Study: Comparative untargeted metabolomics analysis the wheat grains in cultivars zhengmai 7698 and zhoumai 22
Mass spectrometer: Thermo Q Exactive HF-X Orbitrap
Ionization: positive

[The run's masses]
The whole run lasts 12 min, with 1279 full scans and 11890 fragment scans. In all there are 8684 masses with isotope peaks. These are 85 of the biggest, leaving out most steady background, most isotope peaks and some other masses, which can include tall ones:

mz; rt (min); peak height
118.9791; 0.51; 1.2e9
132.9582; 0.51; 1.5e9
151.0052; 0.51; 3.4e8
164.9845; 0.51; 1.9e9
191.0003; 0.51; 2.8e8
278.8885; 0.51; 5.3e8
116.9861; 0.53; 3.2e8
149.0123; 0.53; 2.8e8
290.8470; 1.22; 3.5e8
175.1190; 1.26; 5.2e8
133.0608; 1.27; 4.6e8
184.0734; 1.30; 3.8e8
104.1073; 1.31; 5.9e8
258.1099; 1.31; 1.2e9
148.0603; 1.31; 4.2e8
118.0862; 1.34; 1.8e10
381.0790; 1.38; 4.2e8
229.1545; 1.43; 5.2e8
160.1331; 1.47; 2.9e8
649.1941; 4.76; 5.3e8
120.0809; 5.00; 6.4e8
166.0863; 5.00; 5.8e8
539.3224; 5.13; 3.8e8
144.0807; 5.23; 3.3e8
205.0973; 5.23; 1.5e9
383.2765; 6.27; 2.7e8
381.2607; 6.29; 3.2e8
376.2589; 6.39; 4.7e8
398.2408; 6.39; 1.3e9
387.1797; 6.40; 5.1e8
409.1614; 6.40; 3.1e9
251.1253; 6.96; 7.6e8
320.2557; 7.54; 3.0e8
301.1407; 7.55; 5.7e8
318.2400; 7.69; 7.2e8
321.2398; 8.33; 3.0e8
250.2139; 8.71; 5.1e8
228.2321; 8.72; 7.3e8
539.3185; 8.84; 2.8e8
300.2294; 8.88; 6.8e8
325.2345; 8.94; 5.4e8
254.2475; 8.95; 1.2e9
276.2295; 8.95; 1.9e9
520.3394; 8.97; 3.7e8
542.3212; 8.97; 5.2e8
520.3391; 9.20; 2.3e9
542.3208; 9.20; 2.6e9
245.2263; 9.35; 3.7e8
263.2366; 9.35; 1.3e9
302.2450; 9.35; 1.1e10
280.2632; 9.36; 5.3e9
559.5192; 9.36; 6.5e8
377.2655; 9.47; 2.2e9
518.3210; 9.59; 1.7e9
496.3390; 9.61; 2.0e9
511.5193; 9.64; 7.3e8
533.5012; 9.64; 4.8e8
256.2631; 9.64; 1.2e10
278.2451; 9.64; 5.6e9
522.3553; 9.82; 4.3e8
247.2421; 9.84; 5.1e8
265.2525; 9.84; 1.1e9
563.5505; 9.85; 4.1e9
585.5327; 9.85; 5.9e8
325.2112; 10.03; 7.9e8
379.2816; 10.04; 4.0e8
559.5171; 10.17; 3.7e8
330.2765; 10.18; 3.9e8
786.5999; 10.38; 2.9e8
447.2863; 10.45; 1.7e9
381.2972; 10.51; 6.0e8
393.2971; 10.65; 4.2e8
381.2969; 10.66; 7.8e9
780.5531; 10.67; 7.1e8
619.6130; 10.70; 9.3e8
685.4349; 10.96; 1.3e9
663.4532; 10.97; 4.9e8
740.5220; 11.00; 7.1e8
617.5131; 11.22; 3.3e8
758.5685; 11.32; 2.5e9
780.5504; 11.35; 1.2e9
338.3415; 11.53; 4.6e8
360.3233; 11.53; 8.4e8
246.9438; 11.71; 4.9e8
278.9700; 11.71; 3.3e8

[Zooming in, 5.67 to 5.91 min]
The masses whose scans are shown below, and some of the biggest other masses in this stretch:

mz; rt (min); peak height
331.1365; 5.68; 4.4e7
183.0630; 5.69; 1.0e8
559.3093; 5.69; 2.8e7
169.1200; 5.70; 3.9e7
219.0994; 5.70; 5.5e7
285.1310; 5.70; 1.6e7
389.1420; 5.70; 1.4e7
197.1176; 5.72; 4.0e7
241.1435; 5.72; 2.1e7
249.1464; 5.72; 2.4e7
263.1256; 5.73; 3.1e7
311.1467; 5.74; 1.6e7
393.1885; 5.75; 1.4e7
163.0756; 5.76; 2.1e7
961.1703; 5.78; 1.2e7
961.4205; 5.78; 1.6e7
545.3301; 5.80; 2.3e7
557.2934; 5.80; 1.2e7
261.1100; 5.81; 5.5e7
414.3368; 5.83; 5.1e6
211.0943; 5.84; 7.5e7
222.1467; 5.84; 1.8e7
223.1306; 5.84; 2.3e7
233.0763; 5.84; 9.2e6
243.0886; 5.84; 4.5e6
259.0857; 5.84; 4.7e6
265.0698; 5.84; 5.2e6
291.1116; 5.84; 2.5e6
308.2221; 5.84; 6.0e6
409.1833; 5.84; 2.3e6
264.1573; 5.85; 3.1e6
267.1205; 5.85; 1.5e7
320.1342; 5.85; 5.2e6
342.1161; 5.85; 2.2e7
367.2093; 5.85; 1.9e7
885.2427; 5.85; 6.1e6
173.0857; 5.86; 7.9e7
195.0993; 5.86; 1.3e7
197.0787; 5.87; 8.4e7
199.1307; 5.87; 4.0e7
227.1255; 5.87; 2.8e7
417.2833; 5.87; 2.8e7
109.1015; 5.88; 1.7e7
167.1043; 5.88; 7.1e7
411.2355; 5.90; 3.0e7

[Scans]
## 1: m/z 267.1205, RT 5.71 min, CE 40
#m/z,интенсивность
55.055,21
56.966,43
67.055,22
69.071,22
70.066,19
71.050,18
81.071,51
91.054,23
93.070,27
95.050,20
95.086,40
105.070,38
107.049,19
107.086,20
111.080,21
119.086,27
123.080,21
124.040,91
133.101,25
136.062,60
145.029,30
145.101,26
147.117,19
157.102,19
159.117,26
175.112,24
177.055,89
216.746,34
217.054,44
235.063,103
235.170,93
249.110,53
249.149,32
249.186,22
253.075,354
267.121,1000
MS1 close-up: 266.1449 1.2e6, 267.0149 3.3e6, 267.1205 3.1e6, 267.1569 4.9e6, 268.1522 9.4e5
Ion formula C12H20NaO5+; adduct and structure open. This scan alone may not settle the call. The spectrum may be mixed.

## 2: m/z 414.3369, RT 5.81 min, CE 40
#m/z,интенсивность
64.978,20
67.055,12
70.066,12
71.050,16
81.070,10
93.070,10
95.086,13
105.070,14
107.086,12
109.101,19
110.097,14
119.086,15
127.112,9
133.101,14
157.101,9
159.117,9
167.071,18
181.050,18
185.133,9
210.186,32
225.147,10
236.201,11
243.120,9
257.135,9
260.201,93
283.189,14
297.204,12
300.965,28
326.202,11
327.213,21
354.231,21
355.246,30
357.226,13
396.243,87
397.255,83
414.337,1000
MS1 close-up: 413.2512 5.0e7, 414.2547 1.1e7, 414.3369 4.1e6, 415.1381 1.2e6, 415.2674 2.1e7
Best ion formula, uncertain: C27H44NO2+. The spectrum may be mixed.

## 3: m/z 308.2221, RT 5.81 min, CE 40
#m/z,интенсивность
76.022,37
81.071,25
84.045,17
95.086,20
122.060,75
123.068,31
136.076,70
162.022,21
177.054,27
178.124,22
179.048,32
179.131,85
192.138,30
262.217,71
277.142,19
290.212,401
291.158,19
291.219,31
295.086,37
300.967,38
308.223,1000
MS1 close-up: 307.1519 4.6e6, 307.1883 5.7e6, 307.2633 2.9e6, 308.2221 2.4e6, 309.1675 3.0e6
C18H30NO3+; most likely C18H29NO3 as [M+H]+. No structure assigned. Confidence 0.93.
Fragment ions: 308.223: C18H30NO3+ precursor; 290.212: C18H28NO2+ (loss of H2O); 262.217: C17H28NO+ (loss of CH2O2); 192.138: C12H18NO+ (loss of C6H12O2); 179.131: C11H17NO+•; 178.124: C11H16NO+ (loss of C7H14O2); 136.076: C8H10NO+ (loss of C10H20O2); 122.060: C7H8NO+ (loss of C11H22O2); 95.086: C7H11+; 84.045: C4H6NO+; 81.071: C6H9+

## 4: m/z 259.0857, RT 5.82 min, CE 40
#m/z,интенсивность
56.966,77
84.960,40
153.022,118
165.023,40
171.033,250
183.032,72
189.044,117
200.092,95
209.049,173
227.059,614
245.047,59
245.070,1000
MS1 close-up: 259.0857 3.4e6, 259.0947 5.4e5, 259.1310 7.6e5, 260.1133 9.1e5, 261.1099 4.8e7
Likely metal adduct ion. Confidence 0.89.

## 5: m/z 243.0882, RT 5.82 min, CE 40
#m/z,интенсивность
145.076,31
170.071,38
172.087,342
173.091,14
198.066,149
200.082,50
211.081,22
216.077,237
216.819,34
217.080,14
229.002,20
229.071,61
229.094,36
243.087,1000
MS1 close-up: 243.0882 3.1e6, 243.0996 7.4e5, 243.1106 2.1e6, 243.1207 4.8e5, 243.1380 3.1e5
Tentative: lumichrome (C12H10N4O2, [M+H]+), Cc1cc2nc3[nH]c(=O)[nH]c(=O)c3nc2cc1C, or a close isomer.
Fragment ions: 243.087: C12H11N4O2+ precursor; 216.077: C11H10N3O2+ (loss of HCN); 200.082: C11H10N3O+ (loss of HNCO); 198.066: C11H8N3O+ (loss of CH3NO); 172.087: C10H10N3+ (loss of C2HNO2); 170.071: C10H8N3+ (loss of C2H3NO2); 145.076: C9H9N2+ (loss of C3H2N2O2)

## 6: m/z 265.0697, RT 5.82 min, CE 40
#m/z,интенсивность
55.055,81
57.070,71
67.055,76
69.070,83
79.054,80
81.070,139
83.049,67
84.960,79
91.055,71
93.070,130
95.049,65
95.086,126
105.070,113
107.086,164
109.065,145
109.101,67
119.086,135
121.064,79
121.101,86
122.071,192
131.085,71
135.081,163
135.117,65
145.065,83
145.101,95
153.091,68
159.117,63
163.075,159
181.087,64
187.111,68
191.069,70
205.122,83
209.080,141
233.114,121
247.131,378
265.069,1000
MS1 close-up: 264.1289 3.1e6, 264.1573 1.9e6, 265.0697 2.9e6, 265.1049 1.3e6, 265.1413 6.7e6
Comes out with scan 5, and the two masses fit one molecule, C12H10N4O2, as [M+H]+ there and [M+Na]+ here. So this ion is probably C12H10N4NaO2+.

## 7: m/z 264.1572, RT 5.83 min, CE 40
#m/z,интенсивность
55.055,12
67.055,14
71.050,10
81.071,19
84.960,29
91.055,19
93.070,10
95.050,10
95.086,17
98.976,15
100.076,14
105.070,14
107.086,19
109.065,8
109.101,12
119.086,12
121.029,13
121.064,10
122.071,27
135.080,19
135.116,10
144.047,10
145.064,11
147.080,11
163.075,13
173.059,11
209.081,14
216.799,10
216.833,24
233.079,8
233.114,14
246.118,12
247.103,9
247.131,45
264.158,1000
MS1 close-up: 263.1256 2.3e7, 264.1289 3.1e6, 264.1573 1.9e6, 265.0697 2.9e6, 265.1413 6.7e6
Ion formula C13H23NNaO3+; adduct and structure open. Another ion of the same compound would help confirm this. Confidence 0.93.
Fragment ions: 264.158: C13H23NNaO3+ precursor; 247.131: C13H20NaO3+ (loss of NH3); 233.114: C12H18NaO3+ (loss of CH5N); 163.075: C10H11O2+; 147.080: C10H11O+; 145.064: C8H10NaO+ (loss of C5H13NO2); 135.080: C9H11O+; 121.064: C8H9O+; 121.029: C7H5O2+; 119.086: C9H11+; 109.101: C8H13+ (loss of C5H10NNaO3); 109.065: C7H9O+ (loss of C6H14NNaO2); 107.086: C8H11+ (loss of C5H12NNaO3); 105.070: C8H9+; 100.076: C5H10NO+ (loss of C8H13NaO2); 95.086: C7H11+ (loss of C6H12NNaO3); 95.050: C6H7O+ (loss of C7H16NNaO2); 93.070: C7H9+ (loss of C6H14NNaO3); 91.055: C7H7+; 81.071: C6H9+ (loss of C7H14NNaO3); 71.050: C4H7O+ (loss of C9H16NNaO2); 67.055: C5H7+ (loss of C8H16NNaO3); 55.055: C4H7+

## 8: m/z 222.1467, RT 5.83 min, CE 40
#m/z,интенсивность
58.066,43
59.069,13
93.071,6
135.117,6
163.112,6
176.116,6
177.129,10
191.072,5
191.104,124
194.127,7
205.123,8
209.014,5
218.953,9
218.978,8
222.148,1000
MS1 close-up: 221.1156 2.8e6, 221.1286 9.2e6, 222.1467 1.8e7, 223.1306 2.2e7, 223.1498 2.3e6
Best ion formula, uncertain: C11H21NNaO2+. Confidence 0.66.
Fragment ions: 222.148: C11H21NNaO2+ precursor; 191.104: C10H16NaO2+ (loss of CH5N); 163.112: C11H15O+; 135.117: C10H15+; 93.071: C7H9+; 58.066: C3H8N+ (loss of C8H13NaO2)

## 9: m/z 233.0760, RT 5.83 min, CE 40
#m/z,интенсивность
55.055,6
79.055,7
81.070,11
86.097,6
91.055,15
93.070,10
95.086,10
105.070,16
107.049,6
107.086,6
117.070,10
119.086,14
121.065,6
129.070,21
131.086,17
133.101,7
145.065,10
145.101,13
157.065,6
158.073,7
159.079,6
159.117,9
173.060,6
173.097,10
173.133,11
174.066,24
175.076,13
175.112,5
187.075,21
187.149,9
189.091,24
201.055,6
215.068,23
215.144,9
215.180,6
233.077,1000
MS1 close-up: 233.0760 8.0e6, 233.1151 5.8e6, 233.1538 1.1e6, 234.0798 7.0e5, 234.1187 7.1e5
Small ions: 145.101 C11H13+, 133.101 C10H13+, 131.086 C10H11+, 129.070 C10H9+, 119.086 C9H11+, 117.070 C9H9+, 107.086 C8H11+, 107.049 C7H7O+, 105.070 C8H9+, 93.070 C7H9+, 91.055 C7H7+, 81.070 C6H9+, 79.055 C6H7+, 55.055 C4H7+. No confident formula. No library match.

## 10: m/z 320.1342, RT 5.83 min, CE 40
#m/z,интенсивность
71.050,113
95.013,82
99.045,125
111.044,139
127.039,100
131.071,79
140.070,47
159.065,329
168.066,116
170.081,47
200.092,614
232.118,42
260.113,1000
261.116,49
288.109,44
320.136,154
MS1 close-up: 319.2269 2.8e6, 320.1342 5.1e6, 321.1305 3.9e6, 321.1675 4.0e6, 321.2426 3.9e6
Ion formula C13H22NO8+; adduct and structure open. Confidence 0.96. Likely class: Carboxylic acids and derivatives.
Fragment ions: 320.136: C13H22NO8+ precursor; 288.109: C12H18NO7+ (loss of CH4O); 260.113: C11H18NO6+ (loss of C2H4O2); 232.118: C10H18NO5+ (loss of C3H4O3); 200.092: C9H14NO4+ (loss of C4H8O4); 170.081: C8H12NO3+ (loss of C5H10O5); 168.066: C8H10NO3+ (loss of C5H12O5); 159.065: C7H11O4+ (loss of C6H11NO4); 140.070: C7H10NO2+ (loss of C6H12O6); 131.071: C6H11O3+ (loss of C7H11NO5); 127.039: C6H7O3+ (loss of C7H15NO5); 111.044: C6H7O2+; 99.045: C5H7O2+; 95.013: C5H3O2+; 71.050: C4H7O+

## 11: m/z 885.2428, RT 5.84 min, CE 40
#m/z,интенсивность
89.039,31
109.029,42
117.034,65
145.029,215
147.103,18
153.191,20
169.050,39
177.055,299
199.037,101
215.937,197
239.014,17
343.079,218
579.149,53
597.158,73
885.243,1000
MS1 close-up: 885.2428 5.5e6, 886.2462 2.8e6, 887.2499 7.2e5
Tentatively COc1cc(C=CC(=O)OCC2OC(COC(C)=O)(OC3OC(COC(C)=O)C(OC(C)=O)C(O)C3OC(C)=O)C(OC(=O)C=Cc3ccc(O)c(OC)c3)C2O)ccc1O or a related isomer (C40H46O21, [M+Na]+). Confidence 0.52.
Fragment ions: 885.243: C40H46NaO21+ precursor; 597.158: C28H30NaO13+; 343.079: C16H16NaO7+; 199.037: C10H8NaO3+; 177.055: C10H9O3+; 169.050: C8H9O4+; 145.029: C9H5O2+; 117.034: C8H5O+; 109.029: C6H5O2+; 89.039: C7H5+

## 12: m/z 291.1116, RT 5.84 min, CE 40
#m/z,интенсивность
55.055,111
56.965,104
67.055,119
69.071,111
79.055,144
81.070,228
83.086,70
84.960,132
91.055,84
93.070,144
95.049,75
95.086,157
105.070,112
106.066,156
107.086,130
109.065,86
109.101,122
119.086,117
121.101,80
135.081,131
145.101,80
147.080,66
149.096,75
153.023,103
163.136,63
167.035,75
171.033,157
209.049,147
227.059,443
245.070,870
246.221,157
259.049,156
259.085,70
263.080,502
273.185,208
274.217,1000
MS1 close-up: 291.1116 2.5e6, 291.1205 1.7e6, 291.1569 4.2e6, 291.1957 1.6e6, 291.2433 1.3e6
Neutral losses: C2H4 to 263.080, C2H6O to 245.070. Small ions: 145.101 C11H13+, 135.081 C9H11O+, 121.101 C9H13+, 119.086 C9H11+, 109.101 C8H13+, 109.065 C7H9O+, 107.086 C8H11+, 106.066 C7H8N+, 105.070 C8H9+, 95.086 C7H11+, 95.049 C6H7O+, 93.070 C7H9+, 91.055 C7H7+, 83.086 C6H11+, 81.070 C6H9+, 79.055 C6H7+, 69.071 C5H9+, 67.055 C5H7+, 55.055 C4H7+. No confident formula. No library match. The spectrum may be mixed.

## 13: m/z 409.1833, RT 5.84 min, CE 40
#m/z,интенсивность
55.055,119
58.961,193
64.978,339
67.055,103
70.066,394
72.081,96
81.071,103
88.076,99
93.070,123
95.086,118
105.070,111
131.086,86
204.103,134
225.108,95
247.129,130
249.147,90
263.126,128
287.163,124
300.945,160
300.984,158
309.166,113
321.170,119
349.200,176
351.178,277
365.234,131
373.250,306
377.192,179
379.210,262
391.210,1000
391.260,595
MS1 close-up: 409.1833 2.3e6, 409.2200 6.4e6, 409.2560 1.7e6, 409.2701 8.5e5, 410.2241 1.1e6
Small ions: 131.086 C10H11+, 105.070 C8H9+, 95.086 C7H11+, 93.070 C7H9+, 88.076 C4H10NO+, 81.071 C6H9+, 72.081 C4H10N+, 70.066 C4H8N+, 67.055 C5H7+, 55.055 C4H7+. No confident formula. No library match. The spectrum may be mixed.

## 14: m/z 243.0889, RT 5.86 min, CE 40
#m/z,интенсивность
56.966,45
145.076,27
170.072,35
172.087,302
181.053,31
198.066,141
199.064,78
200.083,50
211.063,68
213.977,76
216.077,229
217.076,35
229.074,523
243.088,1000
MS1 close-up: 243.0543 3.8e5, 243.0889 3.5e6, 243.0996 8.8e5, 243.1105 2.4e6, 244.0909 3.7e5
Ion formula C12H11N4O2+; adduct and structure open. This scan alone may not settle the call. The spectrum may be mixed.

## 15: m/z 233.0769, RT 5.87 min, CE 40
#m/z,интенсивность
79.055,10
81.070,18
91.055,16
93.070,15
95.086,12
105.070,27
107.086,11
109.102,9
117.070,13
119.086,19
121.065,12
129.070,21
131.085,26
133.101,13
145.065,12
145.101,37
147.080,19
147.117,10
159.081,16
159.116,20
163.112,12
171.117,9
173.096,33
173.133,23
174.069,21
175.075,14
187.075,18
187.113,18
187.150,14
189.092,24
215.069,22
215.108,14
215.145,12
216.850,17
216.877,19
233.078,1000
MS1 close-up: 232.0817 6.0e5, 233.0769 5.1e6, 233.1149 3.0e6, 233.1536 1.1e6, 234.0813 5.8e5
Small ions: 133.101 C10H13+, 131.085 C10H11+, 119.086 C9H11+, 117.070 C9H9+, 107.086 C8H11+, 105.070 C8H9+, 95.086 C7H11+, 81.070 C6H9+, 79.055 C6H7+. No confident formula. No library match.

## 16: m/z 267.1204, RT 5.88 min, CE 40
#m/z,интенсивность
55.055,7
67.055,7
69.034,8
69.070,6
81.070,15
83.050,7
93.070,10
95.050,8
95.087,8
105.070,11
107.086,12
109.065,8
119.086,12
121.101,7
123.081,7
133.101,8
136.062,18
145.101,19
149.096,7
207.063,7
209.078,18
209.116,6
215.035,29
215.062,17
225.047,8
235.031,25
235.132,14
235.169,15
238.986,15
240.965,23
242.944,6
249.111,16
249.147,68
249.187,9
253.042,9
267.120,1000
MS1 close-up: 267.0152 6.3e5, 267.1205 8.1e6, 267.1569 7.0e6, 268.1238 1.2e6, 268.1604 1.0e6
Ion formula C12H20NaO5+; adduct and structure open. This scan alone may not settle the call. The spectrum may be mixed.

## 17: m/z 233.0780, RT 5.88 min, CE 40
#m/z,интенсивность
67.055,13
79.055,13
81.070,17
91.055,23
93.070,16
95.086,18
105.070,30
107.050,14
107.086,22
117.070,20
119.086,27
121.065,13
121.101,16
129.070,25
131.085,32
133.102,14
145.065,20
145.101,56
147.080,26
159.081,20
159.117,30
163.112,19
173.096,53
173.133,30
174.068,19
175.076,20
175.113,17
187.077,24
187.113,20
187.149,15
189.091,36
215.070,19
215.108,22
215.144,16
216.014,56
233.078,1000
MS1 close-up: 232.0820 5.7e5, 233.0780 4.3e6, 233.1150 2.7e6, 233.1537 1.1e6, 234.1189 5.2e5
C11H14NaO4+; most likely C11H14O4 as [M+Na]+. No structure assigned. This scan alone may not settle the call. Confidence 0.72.
Fragment ions: 233.078: C11H14NaO4+ precursor; 175.076: C11H11O2+; 174.068: C11H10O2+•; 159.081: C11H11O+; 147.080: C10H11O+ (loss of CH3NaO3); 145.065: C10H9O+; 131.085: C10H11+ (loss of CH3NaO4); 129.070: C10H9+; 121.101: C9H13+ (loss of C2HNaO4); 121.065: C8H9O+ (loss of C3H5NaO3); 119.086: C9H11+ (loss of C2H3NaO4); 117.070: C9H9+ (loss of C2H5NaO4); 107.086: C8H11+ (loss of C3H3NaO4); 107.050: C7H7O+ (loss of C4H7NaO3); 105.070: C8H9+ (loss of C3H5NaO4); 95.086: C7H11+ (loss of C4H3NaO4); 93.070: C7H9+ (loss of C4H5NaO4); 91.055: C7H7+ (loss of C4H7NaO4); 81.070: C6H9+ (loss of C5H5NaO4); 79.055: C6H7+ (loss of C5H7NaO4); 67.055: C5H7+ (loss of C6H7NaO4)

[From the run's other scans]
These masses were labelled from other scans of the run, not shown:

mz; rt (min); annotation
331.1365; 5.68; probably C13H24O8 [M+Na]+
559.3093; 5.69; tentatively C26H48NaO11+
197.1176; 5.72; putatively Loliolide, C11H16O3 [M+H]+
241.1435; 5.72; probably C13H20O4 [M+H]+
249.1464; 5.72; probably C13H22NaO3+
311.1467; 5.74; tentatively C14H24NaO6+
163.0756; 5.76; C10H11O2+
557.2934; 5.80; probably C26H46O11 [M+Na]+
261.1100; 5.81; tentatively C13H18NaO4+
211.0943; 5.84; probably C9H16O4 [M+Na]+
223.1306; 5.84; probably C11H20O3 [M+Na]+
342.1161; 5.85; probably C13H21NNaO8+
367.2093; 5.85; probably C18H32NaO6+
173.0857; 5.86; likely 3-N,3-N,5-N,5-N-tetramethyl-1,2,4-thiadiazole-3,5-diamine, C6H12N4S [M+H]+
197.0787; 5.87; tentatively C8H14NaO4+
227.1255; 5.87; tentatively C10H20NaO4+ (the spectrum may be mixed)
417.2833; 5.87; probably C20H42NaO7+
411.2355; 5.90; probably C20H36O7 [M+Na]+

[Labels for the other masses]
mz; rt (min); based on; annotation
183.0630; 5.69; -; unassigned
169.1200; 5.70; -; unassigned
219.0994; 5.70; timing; probably [M+Na]+ of the molecule that gives 197.1176 (putatively Loliolide)
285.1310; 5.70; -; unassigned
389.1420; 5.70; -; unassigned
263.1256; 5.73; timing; probably [M+Na]+ of the molecule that gives 241.1435 (C13H20O4)
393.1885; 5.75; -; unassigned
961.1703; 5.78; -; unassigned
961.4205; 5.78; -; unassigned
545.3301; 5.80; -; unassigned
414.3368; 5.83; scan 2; tentatively C27H44NO2+ (the spectrum may be mixed)
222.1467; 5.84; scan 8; tentatively C11H21NNaO2+
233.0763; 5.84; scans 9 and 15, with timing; probably [M+2Na-H]+ of the molecule that gives 211.0943 (C9H16O4)
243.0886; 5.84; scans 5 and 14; tentatively lumichrome or an isomer, C12H10N4O2 [M+H]+
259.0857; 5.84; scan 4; probably a metal adduct ion
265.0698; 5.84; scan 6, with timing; probably [M+Na]+ of the molecule that gives 243.0886 (tentatively lumichrome or an isomer)
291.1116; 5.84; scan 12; unassigned
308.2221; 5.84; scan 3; probably C18H29NO3 [M+H]+
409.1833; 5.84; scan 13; unassigned
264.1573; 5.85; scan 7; probably C13H23NNaO3+
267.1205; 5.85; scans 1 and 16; probably C12H20NaO5+ (the spectrum may be mixed)
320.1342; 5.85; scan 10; C13H22NO8+
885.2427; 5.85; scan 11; tentatively COc1cc(C=CC(=O)OCC2OC(COC(C)=O)(OC3OC(COC(C)=O)C(OC(C)=O)C(O)C3OC(C)=O)C(OC(=O)C=Cc3ccc(O)c(OC)c3)C2O)ccc1O or an isomer, C40H46O21 [M+Na]+
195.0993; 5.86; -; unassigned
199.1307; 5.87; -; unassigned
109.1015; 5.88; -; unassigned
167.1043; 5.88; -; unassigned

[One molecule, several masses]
- At 5.72 min, 2 masses probably come from one molecule, putatively Loliolide (C11H16O3): 197.1176 [M+H]+ and 219.0994 [M+Na]+.
- At 5.72 min, 2 masses probably come from one molecule, C13H20O4: 241.1435 [M+H]+ and 263.1256 [M+Na]+.
- At 5.84 min, 2 masses probably come from one molecule, tentatively lumichrome or an isomer (C12H10N4O2): 243.0886 [M+H]+ and 265.0698 [M+Na]+.
- At 5.84 min, 2 masses probably come from one molecule, C9H16O4: 211.0943 [M+Na]+ and 233.0763 [M+2Na-H]+.